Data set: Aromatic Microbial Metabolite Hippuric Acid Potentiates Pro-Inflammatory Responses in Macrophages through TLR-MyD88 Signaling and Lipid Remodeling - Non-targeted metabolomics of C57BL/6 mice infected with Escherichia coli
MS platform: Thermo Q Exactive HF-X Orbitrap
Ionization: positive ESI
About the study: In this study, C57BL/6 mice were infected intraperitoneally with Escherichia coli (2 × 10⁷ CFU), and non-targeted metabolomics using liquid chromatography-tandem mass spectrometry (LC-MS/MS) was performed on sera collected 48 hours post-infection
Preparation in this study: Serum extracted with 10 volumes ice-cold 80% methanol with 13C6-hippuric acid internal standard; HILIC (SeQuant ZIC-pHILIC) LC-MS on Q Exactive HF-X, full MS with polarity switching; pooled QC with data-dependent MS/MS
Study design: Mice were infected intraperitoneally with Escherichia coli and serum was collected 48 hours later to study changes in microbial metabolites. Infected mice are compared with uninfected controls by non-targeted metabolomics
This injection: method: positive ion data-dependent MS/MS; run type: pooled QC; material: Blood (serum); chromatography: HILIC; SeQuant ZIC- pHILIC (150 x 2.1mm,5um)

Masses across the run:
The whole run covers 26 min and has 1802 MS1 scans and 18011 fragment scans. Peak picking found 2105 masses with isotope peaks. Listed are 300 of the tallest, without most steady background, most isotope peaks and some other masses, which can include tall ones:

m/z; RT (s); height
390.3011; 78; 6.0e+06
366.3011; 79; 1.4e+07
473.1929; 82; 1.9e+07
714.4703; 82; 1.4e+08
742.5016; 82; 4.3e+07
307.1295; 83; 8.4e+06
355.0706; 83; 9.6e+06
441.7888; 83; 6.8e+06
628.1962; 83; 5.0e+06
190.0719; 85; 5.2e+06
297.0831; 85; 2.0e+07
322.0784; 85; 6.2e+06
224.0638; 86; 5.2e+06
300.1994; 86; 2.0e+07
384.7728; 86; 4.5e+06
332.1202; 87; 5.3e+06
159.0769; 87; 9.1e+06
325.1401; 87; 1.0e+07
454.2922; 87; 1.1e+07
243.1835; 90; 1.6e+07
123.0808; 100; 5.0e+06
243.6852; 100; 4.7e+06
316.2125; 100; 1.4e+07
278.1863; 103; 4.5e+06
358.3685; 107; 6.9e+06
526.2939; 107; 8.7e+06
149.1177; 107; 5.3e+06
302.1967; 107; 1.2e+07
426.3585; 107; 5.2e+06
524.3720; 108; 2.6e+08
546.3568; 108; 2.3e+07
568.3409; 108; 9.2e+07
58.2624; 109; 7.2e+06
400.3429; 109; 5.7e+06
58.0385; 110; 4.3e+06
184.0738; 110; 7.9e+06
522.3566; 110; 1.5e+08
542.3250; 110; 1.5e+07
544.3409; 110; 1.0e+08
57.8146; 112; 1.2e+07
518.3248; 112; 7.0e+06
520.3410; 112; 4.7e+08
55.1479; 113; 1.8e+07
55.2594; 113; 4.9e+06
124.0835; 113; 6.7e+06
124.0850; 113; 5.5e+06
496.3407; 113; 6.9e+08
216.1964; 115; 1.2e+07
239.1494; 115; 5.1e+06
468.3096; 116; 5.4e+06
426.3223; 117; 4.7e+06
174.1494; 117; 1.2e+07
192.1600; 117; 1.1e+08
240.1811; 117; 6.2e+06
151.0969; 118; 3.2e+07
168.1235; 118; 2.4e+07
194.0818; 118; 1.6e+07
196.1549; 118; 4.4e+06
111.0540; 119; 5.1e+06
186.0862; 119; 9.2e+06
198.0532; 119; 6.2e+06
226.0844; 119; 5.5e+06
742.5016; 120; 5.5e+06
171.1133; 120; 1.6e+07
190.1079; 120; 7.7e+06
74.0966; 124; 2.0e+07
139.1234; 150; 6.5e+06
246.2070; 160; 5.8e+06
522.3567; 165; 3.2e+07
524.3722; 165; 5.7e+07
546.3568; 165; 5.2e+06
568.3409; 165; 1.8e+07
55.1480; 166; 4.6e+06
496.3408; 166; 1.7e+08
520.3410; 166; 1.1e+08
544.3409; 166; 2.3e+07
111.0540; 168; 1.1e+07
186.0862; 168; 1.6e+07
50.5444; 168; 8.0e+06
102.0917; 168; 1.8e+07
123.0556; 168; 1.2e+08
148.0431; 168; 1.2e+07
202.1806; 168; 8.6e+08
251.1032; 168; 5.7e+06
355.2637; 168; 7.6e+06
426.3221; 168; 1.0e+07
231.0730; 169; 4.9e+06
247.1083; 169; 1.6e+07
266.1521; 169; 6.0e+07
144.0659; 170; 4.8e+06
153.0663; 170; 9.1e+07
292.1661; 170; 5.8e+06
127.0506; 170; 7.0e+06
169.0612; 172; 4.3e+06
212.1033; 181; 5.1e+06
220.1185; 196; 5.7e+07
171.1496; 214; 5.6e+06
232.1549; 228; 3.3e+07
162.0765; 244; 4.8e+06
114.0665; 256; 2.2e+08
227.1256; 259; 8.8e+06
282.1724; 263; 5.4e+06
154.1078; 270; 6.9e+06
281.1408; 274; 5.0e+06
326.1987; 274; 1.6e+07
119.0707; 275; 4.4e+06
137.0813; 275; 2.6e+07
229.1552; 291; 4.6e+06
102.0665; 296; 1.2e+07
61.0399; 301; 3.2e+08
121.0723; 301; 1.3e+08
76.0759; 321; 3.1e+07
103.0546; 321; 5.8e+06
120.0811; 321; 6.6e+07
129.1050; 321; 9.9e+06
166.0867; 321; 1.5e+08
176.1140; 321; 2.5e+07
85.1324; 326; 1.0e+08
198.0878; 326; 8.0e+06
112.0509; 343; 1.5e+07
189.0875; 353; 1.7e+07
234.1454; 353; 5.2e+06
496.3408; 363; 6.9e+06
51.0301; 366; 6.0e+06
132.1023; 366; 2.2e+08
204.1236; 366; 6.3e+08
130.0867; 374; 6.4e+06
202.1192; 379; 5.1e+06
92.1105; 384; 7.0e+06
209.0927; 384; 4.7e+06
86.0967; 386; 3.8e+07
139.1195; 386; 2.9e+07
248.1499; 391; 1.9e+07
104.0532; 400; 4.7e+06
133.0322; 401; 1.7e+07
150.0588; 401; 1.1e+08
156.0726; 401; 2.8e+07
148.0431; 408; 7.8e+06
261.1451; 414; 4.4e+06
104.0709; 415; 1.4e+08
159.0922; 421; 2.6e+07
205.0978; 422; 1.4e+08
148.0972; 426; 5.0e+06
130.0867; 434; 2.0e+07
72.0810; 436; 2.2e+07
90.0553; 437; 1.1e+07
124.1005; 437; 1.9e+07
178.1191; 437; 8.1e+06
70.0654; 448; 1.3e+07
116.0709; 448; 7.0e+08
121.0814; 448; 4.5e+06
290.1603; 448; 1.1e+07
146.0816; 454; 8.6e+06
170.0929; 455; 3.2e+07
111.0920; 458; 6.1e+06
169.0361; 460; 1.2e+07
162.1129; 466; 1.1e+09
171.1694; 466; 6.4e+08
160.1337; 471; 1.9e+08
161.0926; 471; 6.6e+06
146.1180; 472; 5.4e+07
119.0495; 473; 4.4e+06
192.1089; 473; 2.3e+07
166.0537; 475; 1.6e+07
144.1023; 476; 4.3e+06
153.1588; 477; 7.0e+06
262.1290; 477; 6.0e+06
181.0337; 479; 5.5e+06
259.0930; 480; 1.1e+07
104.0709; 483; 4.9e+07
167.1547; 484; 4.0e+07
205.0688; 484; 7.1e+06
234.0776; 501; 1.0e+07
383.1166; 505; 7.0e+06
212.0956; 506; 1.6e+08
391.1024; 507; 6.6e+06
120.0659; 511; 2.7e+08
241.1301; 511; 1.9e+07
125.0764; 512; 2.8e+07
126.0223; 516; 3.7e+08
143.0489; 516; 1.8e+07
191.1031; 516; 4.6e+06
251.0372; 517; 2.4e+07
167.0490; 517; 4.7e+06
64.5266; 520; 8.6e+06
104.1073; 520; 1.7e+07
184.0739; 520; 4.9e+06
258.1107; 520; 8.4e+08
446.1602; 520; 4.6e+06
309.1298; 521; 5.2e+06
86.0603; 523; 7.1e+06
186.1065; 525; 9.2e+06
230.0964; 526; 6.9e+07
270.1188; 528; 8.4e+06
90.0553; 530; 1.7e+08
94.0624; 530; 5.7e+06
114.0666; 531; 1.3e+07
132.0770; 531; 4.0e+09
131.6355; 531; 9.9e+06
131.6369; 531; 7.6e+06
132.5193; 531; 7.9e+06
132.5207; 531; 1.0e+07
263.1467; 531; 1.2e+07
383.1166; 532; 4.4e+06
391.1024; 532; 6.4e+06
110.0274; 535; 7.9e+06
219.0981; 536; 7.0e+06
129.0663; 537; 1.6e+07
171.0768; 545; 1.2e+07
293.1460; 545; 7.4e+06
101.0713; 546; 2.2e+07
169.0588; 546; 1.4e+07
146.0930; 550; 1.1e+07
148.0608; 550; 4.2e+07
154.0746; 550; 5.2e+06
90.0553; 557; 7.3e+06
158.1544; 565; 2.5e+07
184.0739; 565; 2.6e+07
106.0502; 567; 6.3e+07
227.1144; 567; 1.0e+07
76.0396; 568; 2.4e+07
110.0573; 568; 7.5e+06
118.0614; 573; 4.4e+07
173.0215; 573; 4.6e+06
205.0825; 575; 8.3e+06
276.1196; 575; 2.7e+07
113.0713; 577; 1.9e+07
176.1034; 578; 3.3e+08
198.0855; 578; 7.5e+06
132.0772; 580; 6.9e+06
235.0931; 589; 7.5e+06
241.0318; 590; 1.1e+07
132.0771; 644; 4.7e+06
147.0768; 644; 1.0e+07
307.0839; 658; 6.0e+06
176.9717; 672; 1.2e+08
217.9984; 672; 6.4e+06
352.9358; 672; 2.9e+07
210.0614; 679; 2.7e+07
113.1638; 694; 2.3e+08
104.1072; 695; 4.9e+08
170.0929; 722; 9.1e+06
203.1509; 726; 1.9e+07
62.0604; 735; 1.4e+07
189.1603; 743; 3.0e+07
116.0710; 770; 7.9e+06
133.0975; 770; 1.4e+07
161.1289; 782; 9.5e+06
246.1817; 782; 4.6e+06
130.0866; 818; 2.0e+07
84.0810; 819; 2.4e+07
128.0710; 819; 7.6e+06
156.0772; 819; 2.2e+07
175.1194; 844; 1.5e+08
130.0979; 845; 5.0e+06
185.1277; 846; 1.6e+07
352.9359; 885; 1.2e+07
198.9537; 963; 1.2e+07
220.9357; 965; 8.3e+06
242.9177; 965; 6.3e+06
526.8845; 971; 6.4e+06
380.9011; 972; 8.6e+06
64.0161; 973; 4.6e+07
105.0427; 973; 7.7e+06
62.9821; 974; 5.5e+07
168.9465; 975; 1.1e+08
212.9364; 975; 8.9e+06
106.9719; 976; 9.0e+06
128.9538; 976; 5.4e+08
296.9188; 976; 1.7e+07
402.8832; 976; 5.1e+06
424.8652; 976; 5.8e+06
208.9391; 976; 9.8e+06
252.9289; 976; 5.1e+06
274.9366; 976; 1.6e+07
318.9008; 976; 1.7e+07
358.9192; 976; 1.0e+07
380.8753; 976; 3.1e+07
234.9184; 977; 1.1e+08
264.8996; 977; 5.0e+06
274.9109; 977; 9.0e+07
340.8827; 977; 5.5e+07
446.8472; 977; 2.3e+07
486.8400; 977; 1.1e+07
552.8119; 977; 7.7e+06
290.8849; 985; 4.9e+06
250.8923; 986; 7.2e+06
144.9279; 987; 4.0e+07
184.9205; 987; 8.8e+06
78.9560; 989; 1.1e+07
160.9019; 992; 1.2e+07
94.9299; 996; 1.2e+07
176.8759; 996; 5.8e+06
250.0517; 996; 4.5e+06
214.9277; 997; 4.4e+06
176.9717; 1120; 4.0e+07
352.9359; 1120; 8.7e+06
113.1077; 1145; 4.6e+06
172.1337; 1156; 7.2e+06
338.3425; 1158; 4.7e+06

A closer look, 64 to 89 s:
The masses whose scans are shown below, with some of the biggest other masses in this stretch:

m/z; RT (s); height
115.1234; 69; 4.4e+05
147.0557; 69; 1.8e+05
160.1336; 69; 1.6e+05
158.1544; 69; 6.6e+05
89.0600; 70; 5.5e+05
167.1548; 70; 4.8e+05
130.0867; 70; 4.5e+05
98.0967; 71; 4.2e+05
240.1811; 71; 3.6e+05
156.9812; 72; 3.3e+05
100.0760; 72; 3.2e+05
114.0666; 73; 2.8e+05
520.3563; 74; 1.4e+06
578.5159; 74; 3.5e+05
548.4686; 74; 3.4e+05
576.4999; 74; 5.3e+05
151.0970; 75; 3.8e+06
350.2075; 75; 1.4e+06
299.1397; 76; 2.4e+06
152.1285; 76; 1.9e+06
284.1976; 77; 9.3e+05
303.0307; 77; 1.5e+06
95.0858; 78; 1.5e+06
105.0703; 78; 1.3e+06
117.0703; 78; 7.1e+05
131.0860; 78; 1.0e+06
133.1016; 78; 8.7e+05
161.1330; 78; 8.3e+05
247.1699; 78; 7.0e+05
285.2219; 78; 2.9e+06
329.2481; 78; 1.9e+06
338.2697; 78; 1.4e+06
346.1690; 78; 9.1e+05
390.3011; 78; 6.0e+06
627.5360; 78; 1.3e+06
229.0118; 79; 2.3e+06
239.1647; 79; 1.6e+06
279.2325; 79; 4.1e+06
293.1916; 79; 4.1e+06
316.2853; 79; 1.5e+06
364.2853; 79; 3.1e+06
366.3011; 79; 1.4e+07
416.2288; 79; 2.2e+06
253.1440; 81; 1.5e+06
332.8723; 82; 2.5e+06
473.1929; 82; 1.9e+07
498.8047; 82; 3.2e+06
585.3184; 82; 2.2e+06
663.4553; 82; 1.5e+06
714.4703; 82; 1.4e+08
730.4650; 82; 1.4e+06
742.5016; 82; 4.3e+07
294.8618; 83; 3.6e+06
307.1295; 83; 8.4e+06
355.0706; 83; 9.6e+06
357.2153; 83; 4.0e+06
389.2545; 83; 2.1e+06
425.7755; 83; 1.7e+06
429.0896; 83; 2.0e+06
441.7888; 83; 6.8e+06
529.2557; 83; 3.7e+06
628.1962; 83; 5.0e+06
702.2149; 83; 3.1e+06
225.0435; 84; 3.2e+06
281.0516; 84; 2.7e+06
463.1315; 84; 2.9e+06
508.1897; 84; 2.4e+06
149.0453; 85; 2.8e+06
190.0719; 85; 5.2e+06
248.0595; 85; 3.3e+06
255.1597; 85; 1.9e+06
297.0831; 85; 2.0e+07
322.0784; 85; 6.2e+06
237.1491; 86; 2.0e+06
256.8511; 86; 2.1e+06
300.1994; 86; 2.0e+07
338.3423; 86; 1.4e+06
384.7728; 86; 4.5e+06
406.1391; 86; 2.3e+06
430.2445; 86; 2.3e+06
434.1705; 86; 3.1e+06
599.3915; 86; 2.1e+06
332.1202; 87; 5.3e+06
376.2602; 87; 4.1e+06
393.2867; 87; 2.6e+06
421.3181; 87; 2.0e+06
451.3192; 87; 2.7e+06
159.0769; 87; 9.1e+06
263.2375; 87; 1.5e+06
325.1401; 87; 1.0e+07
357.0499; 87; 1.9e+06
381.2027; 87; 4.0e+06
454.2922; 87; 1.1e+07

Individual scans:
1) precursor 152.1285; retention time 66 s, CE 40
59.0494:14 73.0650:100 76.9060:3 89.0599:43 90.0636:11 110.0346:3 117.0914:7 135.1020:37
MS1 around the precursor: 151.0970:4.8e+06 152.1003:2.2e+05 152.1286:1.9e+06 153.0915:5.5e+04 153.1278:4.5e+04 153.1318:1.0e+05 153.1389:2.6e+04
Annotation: Tentatively 2-(2-Ethoxyethoxy)ethanol, CCOCCOCCO or a related isomer (C6H14O3, [M+NH4]+). Estimated probability 0.52. Class: Organooxygen compounds.
Possible structures for C6H14O3 [M+NH4]+ (probability): 2-(2-Ethoxyethoxy)ethanol, CCOCCOCCO: 0.48; something else: 0.52
Peak formulas, by exact mass: 59.0494: C3H7O+; 73.0650: C4H9O+; 89.0599: C4H9O2+; 117.0914: C6H13O2+ (H2O + NH3 lost); 135.1020: C6H15O3+ (NH3 lost)

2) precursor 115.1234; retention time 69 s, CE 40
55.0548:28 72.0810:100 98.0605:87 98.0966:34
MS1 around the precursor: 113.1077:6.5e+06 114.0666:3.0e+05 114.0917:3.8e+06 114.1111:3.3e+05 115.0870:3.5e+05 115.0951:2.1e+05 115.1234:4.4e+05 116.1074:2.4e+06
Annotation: Ion formula C6H15N2+; adduct and structure open. Estimated probability 1.00.
Peak formulas, by exact mass: 55.0548: C4H7+ (C2H8N2 lost); 72.0810: C4H10N+ (C2H5N lost); 98.0966: C6H12N+ (NH3 lost)

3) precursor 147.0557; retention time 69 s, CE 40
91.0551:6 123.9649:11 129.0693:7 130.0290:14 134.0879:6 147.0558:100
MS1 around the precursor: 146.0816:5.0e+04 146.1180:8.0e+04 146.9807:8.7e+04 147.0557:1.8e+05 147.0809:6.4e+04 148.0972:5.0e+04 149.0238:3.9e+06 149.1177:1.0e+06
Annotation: C8H7N2O+; most likely C8H6N2O as [M+H]+. No structure assigned. The spectrum may be mixed.

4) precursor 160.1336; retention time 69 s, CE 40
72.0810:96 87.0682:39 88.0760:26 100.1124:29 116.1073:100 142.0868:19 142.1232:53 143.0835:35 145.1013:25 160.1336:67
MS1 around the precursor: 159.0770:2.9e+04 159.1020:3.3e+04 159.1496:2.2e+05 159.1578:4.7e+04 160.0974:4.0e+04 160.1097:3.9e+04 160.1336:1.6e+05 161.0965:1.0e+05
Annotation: Ion formula C8H18NO2+; adduct and structure open. Estimated probability 1.00.
Peak formulas, by exact mass: 72.0810: C4H10N+ (C4H8O2 lost); 88.0760: C4H10NO+ (C4H8O lost); 100.1124: C6H14N+ (C2H4O2 lost); 116.1073: C6H14NO+ (C2H4O lost); 142.1232: C8H16NO+ (H2O lost); 160.1336: C8H18NO2+ (precursor)

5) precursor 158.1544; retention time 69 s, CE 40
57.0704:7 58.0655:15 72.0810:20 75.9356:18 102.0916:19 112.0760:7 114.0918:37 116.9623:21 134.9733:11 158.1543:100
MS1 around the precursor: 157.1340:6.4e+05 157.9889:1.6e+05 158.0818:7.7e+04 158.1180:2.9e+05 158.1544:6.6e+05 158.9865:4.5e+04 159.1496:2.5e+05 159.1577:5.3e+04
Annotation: C9H20NO+; most likely C9H19NO as [M+H]+. No structure assigned. Estimated probability 0.89. The spectrum may be mixed.
Peak formulas, by exact mass: 57.0704: C4H9+; 58.0655: C3H8N+; 72.0810: C4H10N+ (C5H10O lost); 102.0916: C5H12NO+ (C4H8 lost); 114.0918: C6H12NO+ (C3H8 lost); 158.1543: C9H20NO+ (precursor)

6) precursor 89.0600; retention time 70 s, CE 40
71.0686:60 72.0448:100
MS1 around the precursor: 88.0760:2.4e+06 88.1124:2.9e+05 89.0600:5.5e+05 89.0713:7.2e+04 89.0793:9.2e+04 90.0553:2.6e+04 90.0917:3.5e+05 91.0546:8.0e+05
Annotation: Tentative composition C4H9O2+. May be an in-source fragment.

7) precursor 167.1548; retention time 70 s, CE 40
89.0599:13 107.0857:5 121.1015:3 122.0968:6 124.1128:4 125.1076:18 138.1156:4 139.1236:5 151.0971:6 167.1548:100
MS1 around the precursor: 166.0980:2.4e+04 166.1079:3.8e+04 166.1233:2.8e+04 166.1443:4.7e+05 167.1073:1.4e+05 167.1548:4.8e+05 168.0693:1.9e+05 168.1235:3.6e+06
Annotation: Ion formula C10H19N2+; adduct and structure open. Estimated probability 0.96.
Peak formulas, by exact mass: 107.0857: C8H11+ (C2H8N2 lost); 121.1015: C9H13+ (CH6N2 lost); 122.0968: C8H12N+ (C2H7N lost); 124.1128: C8H14N+ (C2H5N lost); 125.1076: C7H13N2+ (C3H6 lost); 139.1236: C8H15N2+ (C2H4 lost); 167.1548: C10H19N2+ (precursor)

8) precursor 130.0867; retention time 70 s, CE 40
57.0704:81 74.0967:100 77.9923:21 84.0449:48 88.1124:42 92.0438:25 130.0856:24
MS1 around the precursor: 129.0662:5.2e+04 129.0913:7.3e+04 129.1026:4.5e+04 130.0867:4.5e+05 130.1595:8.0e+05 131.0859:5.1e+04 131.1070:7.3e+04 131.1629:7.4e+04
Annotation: C6H12NO2+; most likely C6H11NO2 as [M+H]+. No structure assigned. Estimated probability 0.84. The spectrum may be mixed.
Peak formulas, by exact mass: 57.0704: C4H9+ (C2H3NO2 lost); 74.0967: C4H12N+ (C2O2 lost); 84.0449: C4H6NO+ (C2H6O lost); 130.0856: C6H12NO2+ (precursor)

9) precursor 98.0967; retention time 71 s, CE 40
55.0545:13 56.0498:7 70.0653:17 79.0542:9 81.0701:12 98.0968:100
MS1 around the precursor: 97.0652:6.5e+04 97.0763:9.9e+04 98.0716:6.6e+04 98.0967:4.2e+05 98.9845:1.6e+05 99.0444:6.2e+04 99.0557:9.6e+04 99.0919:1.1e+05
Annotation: Ion formula C6H12N+; adduct and structure open. Estimated probability 1.00.
Peak formulas, by exact mass: 55.0545: C4H7+ (C2H5N lost); 56.0498: C3H6N+ (C3H6 lost); 70.0653: C4H8N+ (C2H4 lost); 81.0701: C6H9+ (NH3 lost); 98.0968: C6H12N+ (precursor)

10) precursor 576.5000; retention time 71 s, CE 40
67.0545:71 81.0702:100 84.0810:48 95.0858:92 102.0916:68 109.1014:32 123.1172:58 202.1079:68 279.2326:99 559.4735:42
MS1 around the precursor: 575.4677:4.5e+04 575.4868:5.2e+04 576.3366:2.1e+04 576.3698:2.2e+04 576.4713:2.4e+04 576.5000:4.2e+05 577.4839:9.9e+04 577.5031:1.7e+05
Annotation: Tentative composition C36H66NO4+. Estimated probability 0.81.
Peak formulas, by exact mass: 67.0545: C5H7+; 81.0702: C6H9+; 95.0858: C7H11+; 109.1014: C8H13+; 123.1172: C9H15+; 202.1079: C9H16NO4+; 279.2326: C18H31O2+; 559.4735: C36H63O4+ (NH3 lost)

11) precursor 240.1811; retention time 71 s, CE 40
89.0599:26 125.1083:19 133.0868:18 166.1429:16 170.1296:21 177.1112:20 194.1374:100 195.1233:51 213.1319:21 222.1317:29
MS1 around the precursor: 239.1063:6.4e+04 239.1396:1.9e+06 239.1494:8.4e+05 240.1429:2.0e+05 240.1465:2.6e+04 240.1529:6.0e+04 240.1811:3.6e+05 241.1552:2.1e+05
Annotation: Tentative composition C10H26NO5+. This spectrum alone may not be enough to confirm it.

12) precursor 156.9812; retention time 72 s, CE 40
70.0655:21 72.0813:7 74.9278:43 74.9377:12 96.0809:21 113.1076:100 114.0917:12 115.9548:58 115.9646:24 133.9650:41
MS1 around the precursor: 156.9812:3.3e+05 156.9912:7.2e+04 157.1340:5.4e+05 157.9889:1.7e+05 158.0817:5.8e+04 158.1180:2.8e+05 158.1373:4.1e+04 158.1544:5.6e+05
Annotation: No annotation. The spectrum may be mixed.

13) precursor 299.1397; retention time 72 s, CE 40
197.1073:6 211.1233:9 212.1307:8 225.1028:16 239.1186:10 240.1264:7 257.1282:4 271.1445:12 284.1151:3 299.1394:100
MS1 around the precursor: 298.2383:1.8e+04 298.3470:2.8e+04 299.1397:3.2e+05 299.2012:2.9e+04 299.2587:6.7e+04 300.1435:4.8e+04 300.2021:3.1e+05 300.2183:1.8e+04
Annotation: Ion formula C17H19N2O3+; adduct and structure open. Estimated probability 0.99.
Peak formulas, by exact mass: 197.1073: C13H13N2+; 211.1233: C14H15N2+ (C3H4O3 lost); 212.1307: C14H16N2+•; 225.1028: C14H13N2O+ (C3H6O2 lost); 239.1186: C15H15N2O+ (C2H4O2 lost); 240.1264: C15H16N2O+•; 257.1282: C15H17N2O2+ (C2H2O lost); 271.1445: C16H19N2O2+ (CO lost); 299.1394: C17H19N2O3+ (precursor)

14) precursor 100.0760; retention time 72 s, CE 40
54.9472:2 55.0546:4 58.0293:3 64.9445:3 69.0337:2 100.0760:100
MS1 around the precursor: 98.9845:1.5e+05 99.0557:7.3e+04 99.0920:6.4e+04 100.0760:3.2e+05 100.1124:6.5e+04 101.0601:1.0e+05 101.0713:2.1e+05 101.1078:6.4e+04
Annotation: Ion formula C5H10NO+; adduct and structure open. Estimated probability 0.98.
Peak formulas, by exact mass: 55.0546: C4H7+ (CH3NO lost); 58.0293: C2H4NO+ (C3H6 lost); 69.0337: C4H5O+ (CH5N lost); 100.0760: C5H10NO+ (precursor)

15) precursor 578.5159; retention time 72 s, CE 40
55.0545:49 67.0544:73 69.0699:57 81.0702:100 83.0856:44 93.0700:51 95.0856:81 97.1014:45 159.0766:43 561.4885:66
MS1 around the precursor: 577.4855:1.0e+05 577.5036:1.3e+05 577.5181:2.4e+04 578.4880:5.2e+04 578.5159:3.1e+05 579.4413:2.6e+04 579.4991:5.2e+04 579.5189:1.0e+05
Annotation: Tentative composition C36H68NO4+. Another ion of the same compound would help confirm this. Estimated probability 0.86.
Peak formulas, by exact mass: 55.0545: C4H7+; 67.0544: C5H7+; 69.0699: C5H9+; 81.0702: C6H9+; 83.0856: C6H11+; 93.0700: C7H9+; 95.0856: C7H11+; 97.1014: C7H13+; 561.4885: C36H65O4+ (NH3 lost)

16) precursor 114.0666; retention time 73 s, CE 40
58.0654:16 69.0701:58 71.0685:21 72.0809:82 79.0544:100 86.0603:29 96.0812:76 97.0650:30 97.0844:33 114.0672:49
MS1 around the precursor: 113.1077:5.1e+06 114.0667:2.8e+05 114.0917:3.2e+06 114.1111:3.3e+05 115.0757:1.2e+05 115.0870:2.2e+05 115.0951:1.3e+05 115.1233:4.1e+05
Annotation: Tentative composition C4H8N3O+. The spectrum may be mixed.

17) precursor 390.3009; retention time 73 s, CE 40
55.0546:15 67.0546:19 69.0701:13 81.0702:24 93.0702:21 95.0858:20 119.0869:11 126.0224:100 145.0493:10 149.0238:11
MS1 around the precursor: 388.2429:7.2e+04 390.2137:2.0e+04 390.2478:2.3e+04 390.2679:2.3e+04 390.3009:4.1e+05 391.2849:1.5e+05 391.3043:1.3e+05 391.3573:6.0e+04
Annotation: By mass alone: 95.0858 C7H11+, 93.0702 C7H9+, 81.0702 C6H9+, 69.0701 C5H9+, 67.0546 C5H7+, 55.0546 C4H7+.

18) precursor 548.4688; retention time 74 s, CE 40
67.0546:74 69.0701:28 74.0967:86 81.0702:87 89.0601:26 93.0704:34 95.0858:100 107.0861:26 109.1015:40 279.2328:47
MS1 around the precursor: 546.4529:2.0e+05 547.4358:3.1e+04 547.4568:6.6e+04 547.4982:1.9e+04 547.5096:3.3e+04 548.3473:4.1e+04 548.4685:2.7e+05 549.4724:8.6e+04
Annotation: Ion formula C34H62NO4+; adduct and structure open. Estimated probability 0.95.
Peak formulas, by exact mass: 67.0546: C5H7+; 69.0701: C5H9+; 74.0967: C4H12N+; 81.0702: C6H9+; 93.0704: C7H9+; 95.0858: C7H11+; 107.0861: C8H11+; 109.1015: C8H13+; 279.2328: C18H31O2+

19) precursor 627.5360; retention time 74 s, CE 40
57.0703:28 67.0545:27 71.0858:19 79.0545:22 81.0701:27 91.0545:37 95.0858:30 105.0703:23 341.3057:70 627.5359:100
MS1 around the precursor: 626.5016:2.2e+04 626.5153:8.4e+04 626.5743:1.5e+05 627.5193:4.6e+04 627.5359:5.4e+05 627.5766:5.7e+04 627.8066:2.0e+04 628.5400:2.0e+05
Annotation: Tentative composition C41H71O4+. Estimated probability 0.51.
Peak formulas, by exact mass: 57.0703: C4H9+; 67.0545: C5H7+; 71.0858: C5H11+; 79.0545: C6H7+; 81.0701: C6H9+; 91.0545: C7H7+; 95.0858: C7H11+; 105.0703: C8H9+; 341.3057: C21H41O3+; 627.5359: C41H71O4+ (precursor)

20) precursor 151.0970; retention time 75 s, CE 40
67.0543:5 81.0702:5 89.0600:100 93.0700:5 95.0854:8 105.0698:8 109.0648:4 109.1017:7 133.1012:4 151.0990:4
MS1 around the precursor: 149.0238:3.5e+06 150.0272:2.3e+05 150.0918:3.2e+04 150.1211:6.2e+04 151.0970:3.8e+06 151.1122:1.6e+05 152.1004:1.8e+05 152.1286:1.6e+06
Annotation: Tentatively Triethylene glycol, OCCOCCOCCO or a related isomer (C6H14O4, [M+H]+). Estimated probability 0.52. Class: Organooxygen compounds.
Possible structures for C6H14O4 [M+H]+ (probability): Triethylene glycol, OCCOCCOCCO: 0.46; something else: 0.54
Peak formulas, by exact mass: 67.0543: C5H7+; 89.0600: C4H9O2+ (C2H6O2 lost)

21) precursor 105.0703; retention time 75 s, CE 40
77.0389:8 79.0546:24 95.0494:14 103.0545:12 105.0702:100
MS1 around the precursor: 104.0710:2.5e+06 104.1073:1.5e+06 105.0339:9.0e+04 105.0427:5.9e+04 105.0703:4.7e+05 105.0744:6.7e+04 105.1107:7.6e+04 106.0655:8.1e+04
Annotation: Elutes with scan 19, whose fragments include this mass, so it may be a piece formed before the scan. Without that clue: Ion formula C8H9+; adduct and structure open. Estimated probability 1.00.
Peak formulas, by exact mass: 77.0389: C6H5+ (C2H4 lost); 79.0546: C6H7+ (C2H2 lost); 105.0702: C8H9+ (precursor)

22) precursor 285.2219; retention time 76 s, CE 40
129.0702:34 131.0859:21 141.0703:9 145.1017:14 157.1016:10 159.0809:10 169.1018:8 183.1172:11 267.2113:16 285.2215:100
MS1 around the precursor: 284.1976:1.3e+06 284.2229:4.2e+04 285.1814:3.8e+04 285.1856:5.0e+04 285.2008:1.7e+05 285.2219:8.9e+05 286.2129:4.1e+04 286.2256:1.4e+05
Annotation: Ion formula C20H29O+; adduct and structure open. Estimated probability 1.00.
Peak formulas, by exact mass: 129.0702: C10H9+; 131.0859: C10H11+; 141.0703: C11H9+; 145.1017: C11H13+; 157.1016: C12H13+; 159.0809: C11H11O+; 169.1018: C13H13+; 183.1172: C14H15+; 267.2113: C20H27+ (H2O lost); 285.2215: C20H29O+ (precursor)

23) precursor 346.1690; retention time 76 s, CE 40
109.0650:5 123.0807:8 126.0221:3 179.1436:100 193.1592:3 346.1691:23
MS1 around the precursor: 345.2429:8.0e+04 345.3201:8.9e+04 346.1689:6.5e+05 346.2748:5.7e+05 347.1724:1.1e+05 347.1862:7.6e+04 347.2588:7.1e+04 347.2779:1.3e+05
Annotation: Ion formula C16H28NO5S+; adduct and structure open. Estimated probability 0.92.
Peak formulas, by exact mass: 109.0650: C7H9O+; 123.0807: C8H11O+; 179.1436: C12H19O+; 346.1691: C16H28NO5S+ (precursor)

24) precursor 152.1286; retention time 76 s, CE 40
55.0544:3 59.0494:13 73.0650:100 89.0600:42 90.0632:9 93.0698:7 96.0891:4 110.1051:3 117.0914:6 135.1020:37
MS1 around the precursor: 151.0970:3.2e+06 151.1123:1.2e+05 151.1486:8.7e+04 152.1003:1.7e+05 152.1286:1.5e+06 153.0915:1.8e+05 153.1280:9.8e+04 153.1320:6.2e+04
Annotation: Tentatively 2-(2-Ethoxyethoxy)ethanol, CCOCCOCCO or a related isomer (C6H14O3, [M+NH4]+). Estimated probability 0.52. Class: Organooxygen compounds.
Possible structures for C6H14O3 [M+NH4]+ (probability): 2-(2-Ethoxyethoxy)ethanol, CCOCCOCCO: 0.48; something else: 0.52
Peak formulas, by exact mass: 59.0494: C3H7O+; 73.0650: C4H9O+; 89.0600: C4H9O2+; 117.0914: C6H13O2+ (H2O + NH3 lost); 135.1020: C6H15O3+ (NH3 lost)

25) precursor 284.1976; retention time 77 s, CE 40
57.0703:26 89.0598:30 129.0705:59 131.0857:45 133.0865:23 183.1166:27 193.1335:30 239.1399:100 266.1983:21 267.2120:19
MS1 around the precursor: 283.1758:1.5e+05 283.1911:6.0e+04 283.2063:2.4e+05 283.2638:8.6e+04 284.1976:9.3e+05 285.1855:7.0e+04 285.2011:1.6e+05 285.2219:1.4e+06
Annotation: Tentative composition C14H26N3O3+. This spectrum alone may not be enough to confirm it. Estimated probability 0.76.
Peak formulas, by exact mass: 57.0703: C4H9+; 129.0705: C10H9+; 131.0857: C10H11+; 193.1335: C11H17N2O+ (C3H9NO2 lost); 239.1399: C12H19N2O3+ (C2H7N lost)

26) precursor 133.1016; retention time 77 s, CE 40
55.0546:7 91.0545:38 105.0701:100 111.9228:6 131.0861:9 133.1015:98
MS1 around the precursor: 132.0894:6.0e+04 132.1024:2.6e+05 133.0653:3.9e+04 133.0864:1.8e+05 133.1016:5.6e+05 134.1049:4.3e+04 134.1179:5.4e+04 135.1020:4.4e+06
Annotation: Ion formula C10H13+; adduct and structure open. Estimated probability 1.00.
Peak formulas, by exact mass: 55.0546: C4H7+ (C6H6 lost); 91.0545: C7H7+ (C3H6 lost); 105.0701: C8H9+ (C2H4 lost); 133.1015: C10H13+ (precursor)

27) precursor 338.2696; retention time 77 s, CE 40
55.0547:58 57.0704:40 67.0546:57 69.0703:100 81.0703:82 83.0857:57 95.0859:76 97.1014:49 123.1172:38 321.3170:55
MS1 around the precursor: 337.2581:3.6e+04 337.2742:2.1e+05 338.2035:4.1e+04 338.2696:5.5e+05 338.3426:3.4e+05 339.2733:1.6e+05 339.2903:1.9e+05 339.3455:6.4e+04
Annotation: Ion formula C20H36NO3+; adduct and structure open. Estimated probability 0.99.
Peak formulas, by exact mass: 55.0547: C4H7+; 57.0704: C4H9+; 67.0546: C5H7+; 69.0703: C5H9+; 81.0703: C6H9+; 83.0857: C6H11+; 95.0859: C7H11+; 97.1014: C7H13+; 123.1172: C9H15+

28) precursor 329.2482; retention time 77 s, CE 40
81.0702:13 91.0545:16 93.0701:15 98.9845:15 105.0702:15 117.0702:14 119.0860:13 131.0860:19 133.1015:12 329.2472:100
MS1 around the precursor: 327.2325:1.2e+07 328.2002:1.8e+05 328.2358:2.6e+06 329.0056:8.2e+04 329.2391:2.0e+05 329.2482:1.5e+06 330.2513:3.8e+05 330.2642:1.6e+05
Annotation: C22H32O2, seen as [M+H]+: FA 22:6.
Peak formulas, by exact mass: 81.0702: C6H9+; 91.0545: C7H7+; 93.0701: C7H9+; 105.0702: C8H9+; 117.0702: C9H9+; 119.0860: C9H11+; 131.0860: C10H11+; 133.1015: C10H13+; 329.2472: C22H33O2+ (precursor)

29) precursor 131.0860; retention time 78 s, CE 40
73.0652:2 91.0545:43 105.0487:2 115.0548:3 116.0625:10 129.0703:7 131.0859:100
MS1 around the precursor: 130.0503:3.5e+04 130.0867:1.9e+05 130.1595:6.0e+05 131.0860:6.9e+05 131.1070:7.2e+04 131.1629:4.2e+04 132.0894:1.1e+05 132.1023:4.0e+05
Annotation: Elutes with scan 28, whose fragments include this mass, so it may be a piece broken off in the ion source. Going by this scan only: Ion formula C10H11+; adduct and structure open. Estimated probability 1.00.
Peak formulas, by exact mass: 91.0545: C7H7+ (C3H4 lost); 115.0548: C9H7+ (CH4 lost); 116.0625: C9H8+•; 131.0859: C10H11+ (precursor)

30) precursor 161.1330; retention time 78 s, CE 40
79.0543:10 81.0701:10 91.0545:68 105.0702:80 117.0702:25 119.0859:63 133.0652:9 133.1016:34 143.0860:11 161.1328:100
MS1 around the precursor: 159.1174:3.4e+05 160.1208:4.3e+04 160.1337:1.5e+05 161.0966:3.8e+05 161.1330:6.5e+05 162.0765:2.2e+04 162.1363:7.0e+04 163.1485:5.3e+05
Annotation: Ion formula C12H17+; adduct and structure open. Estimated probability 0.99.
Peak formulas, by exact mass: 79.0543: C6H7+ (C6H10 lost); 81.0701: C6H9+ (C6H8 lost); 91.0545: C7H7+ (C5H10 lost); 105.0702: C8H9+ (C4H8 lost); 117.0702: C9H9+ (C3H8 lost); 119.0859: C9H11+ (C3H6 lost); 133.1016: C10H13+ (C2H4 lost); 161.1328: C12H17+ (precursor)

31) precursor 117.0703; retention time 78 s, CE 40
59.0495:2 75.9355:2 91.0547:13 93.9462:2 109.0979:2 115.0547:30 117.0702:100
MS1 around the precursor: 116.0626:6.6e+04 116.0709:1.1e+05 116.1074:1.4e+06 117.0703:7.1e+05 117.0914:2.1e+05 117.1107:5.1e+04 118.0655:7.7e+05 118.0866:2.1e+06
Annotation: Comes out with scan 28, which has this ion among its fragments, so it may be a piece formed before the scan. From this scan alone: By mass alone: 115.0547 C9H7+, 91.0547 C7H7+.

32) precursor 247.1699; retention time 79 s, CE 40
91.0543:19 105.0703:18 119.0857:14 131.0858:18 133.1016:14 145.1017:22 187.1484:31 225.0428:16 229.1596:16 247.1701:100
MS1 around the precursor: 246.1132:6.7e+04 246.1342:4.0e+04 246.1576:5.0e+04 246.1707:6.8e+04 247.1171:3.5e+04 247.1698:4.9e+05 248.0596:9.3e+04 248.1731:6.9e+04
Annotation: Ion formula C16H23O2+; adduct and structure open. Estimated probability 1.00.
Peak formulas, by exact mass: 91.0543: C7H7+; 105.0703: C8H9+; 119.0857: C9H11+; 131.0858: C10H11+; 133.1016: C10H13+; 145.1017: C11H13+; 187.1484: C14H19+ (C2H4O2 lost); 229.1596: C16H21O+ (H2O lost); 247.1701: C16H23O2+ (precursor)

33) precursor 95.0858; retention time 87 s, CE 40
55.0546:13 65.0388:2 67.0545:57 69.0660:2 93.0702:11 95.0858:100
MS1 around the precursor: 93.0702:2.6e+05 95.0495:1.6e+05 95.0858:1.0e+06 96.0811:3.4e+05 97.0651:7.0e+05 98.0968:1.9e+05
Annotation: Ion formula C7H11+; adduct and structure open. May be an in-source fragment. Estimated probability 1.00.
Peak formulas, by exact mass: 55.0546: C4H7+ (C3H4 lost); 67.0545: C5H7+ (C2H4 lost); 95.0858: C7H11+ (precursor)

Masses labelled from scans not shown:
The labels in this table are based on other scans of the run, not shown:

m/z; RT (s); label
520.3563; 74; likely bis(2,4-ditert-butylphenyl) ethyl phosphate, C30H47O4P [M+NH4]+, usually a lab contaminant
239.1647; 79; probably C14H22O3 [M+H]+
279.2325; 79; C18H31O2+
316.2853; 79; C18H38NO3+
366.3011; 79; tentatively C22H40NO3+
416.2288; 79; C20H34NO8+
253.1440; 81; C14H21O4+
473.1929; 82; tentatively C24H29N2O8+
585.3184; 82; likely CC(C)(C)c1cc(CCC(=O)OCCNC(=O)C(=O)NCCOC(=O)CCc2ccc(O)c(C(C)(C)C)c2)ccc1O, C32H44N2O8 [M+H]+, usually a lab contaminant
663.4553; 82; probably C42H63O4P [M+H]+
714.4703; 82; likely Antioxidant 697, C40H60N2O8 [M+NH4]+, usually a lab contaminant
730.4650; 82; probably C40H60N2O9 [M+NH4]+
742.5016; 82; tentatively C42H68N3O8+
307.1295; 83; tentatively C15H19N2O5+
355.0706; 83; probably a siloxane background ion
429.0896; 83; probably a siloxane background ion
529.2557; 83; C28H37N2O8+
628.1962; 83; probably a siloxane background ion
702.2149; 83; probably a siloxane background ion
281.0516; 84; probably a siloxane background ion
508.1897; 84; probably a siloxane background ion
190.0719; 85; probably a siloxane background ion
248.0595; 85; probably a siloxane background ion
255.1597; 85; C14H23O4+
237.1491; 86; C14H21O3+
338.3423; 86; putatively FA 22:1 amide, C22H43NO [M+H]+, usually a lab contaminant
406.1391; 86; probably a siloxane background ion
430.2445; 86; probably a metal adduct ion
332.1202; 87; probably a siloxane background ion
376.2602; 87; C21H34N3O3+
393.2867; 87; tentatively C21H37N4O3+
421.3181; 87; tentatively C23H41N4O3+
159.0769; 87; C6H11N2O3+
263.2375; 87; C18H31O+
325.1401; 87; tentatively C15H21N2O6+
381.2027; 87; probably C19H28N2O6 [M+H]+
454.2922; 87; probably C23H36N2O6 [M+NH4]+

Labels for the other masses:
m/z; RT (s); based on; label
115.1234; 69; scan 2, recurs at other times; C6H15N2+ (perhaps background, or a peak's tail)
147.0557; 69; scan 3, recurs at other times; probably C8H6N2O [M+H]+ (the spectrum may be mixed) (perhaps background, or a peak's tail)
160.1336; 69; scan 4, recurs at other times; C8H18NO2+ (perhaps background, or a peak's tail)
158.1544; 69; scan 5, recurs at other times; probably C9H19NO [M+H]+ (the spectrum may be mixed) (perhaps background, or a peak's tail)
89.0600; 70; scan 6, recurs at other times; tentatively C4H9O2+ (perhaps background, or a peak's tail)
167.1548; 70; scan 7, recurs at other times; C10H19N2+ (perhaps background, or a peak's tail)
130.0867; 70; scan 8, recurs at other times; probably C6H11NO2 [M+H]+ (the spectrum may be mixed) (perhaps background, or a peak's tail)
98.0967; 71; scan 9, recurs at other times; C6H12N+ (perhaps background, or a peak's tail)
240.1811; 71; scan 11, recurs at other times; tentatively C10H26NO5+ (perhaps background, or a peak's tail)
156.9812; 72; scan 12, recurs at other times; unlabelled (perhaps background, or a peak's tail)
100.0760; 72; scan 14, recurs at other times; C5H10NO+ (perhaps background, or a peak's tail)
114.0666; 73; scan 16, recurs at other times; tentatively C4H8N3O+ (the spectrum may be mixed) (perhaps background, or a peak's tail)
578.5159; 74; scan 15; tentatively C36H68NO4+
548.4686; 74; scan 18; C34H62NO4+
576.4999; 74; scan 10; tentatively C36H66NO4+
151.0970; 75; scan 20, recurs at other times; tentatively Triethylene glycol or an isomer, C6H14O4 [M+H]+, usually a lab contaminant (perhaps background, or a peak's tail)
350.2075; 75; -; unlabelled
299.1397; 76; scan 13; C17H19N2O3+
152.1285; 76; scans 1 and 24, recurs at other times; tentatively 2-(2-Ethoxyethoxy)ethanol or an isomer, C6H14O3 [M+NH4]+, usually a lab contaminant (perhaps background, or a peak's tail)
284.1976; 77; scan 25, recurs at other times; tentatively C14H26N3O3+ (perhaps background, or a peak's tail)
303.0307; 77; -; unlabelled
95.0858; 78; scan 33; C7H11+
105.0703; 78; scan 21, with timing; C8H9+, probably an in-source fragment of the molecule that gives 329.2481 (putatively FA 22:6)
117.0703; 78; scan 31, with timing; probably an in-source fragment of the molecule that gives 329.2481 (putatively FA 22:6)
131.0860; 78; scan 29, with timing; C10H11+, probably an in-source fragment of the molecule that gives 329.2481 (putatively FA 22:6)
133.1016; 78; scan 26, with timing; C10H13+, probably an in-source fragment of the molecule that gives 329.2481 (putatively FA 22:6)
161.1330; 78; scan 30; C12H17+
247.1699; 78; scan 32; C16H23O2+
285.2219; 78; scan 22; C20H29O+
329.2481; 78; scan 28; putatively FA 22:6, C22H32O2 [M+H]+
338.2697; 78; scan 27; C20H36NO3+
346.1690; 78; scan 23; C16H28NO5S+
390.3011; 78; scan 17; unlabelled
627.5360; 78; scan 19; tentatively C41H71O4+
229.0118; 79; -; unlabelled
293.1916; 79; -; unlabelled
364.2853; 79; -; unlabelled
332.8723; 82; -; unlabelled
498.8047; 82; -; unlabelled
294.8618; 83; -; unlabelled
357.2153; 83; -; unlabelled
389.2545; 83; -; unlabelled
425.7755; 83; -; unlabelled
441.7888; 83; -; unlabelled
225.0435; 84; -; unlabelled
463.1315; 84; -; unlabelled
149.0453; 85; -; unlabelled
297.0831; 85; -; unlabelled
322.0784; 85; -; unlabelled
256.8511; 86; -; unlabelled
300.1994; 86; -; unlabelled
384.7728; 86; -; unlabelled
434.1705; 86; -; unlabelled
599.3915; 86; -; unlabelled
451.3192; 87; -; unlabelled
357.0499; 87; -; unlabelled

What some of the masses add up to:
- At 78 s, 5 masses probably come from one molecule, putatively FA 22:6 (C22H32O2): 329.2481 [M+H]+, 105.0703 fragment, 117.0703 fragment, 131.0860 fragment and 133.1016 fragment.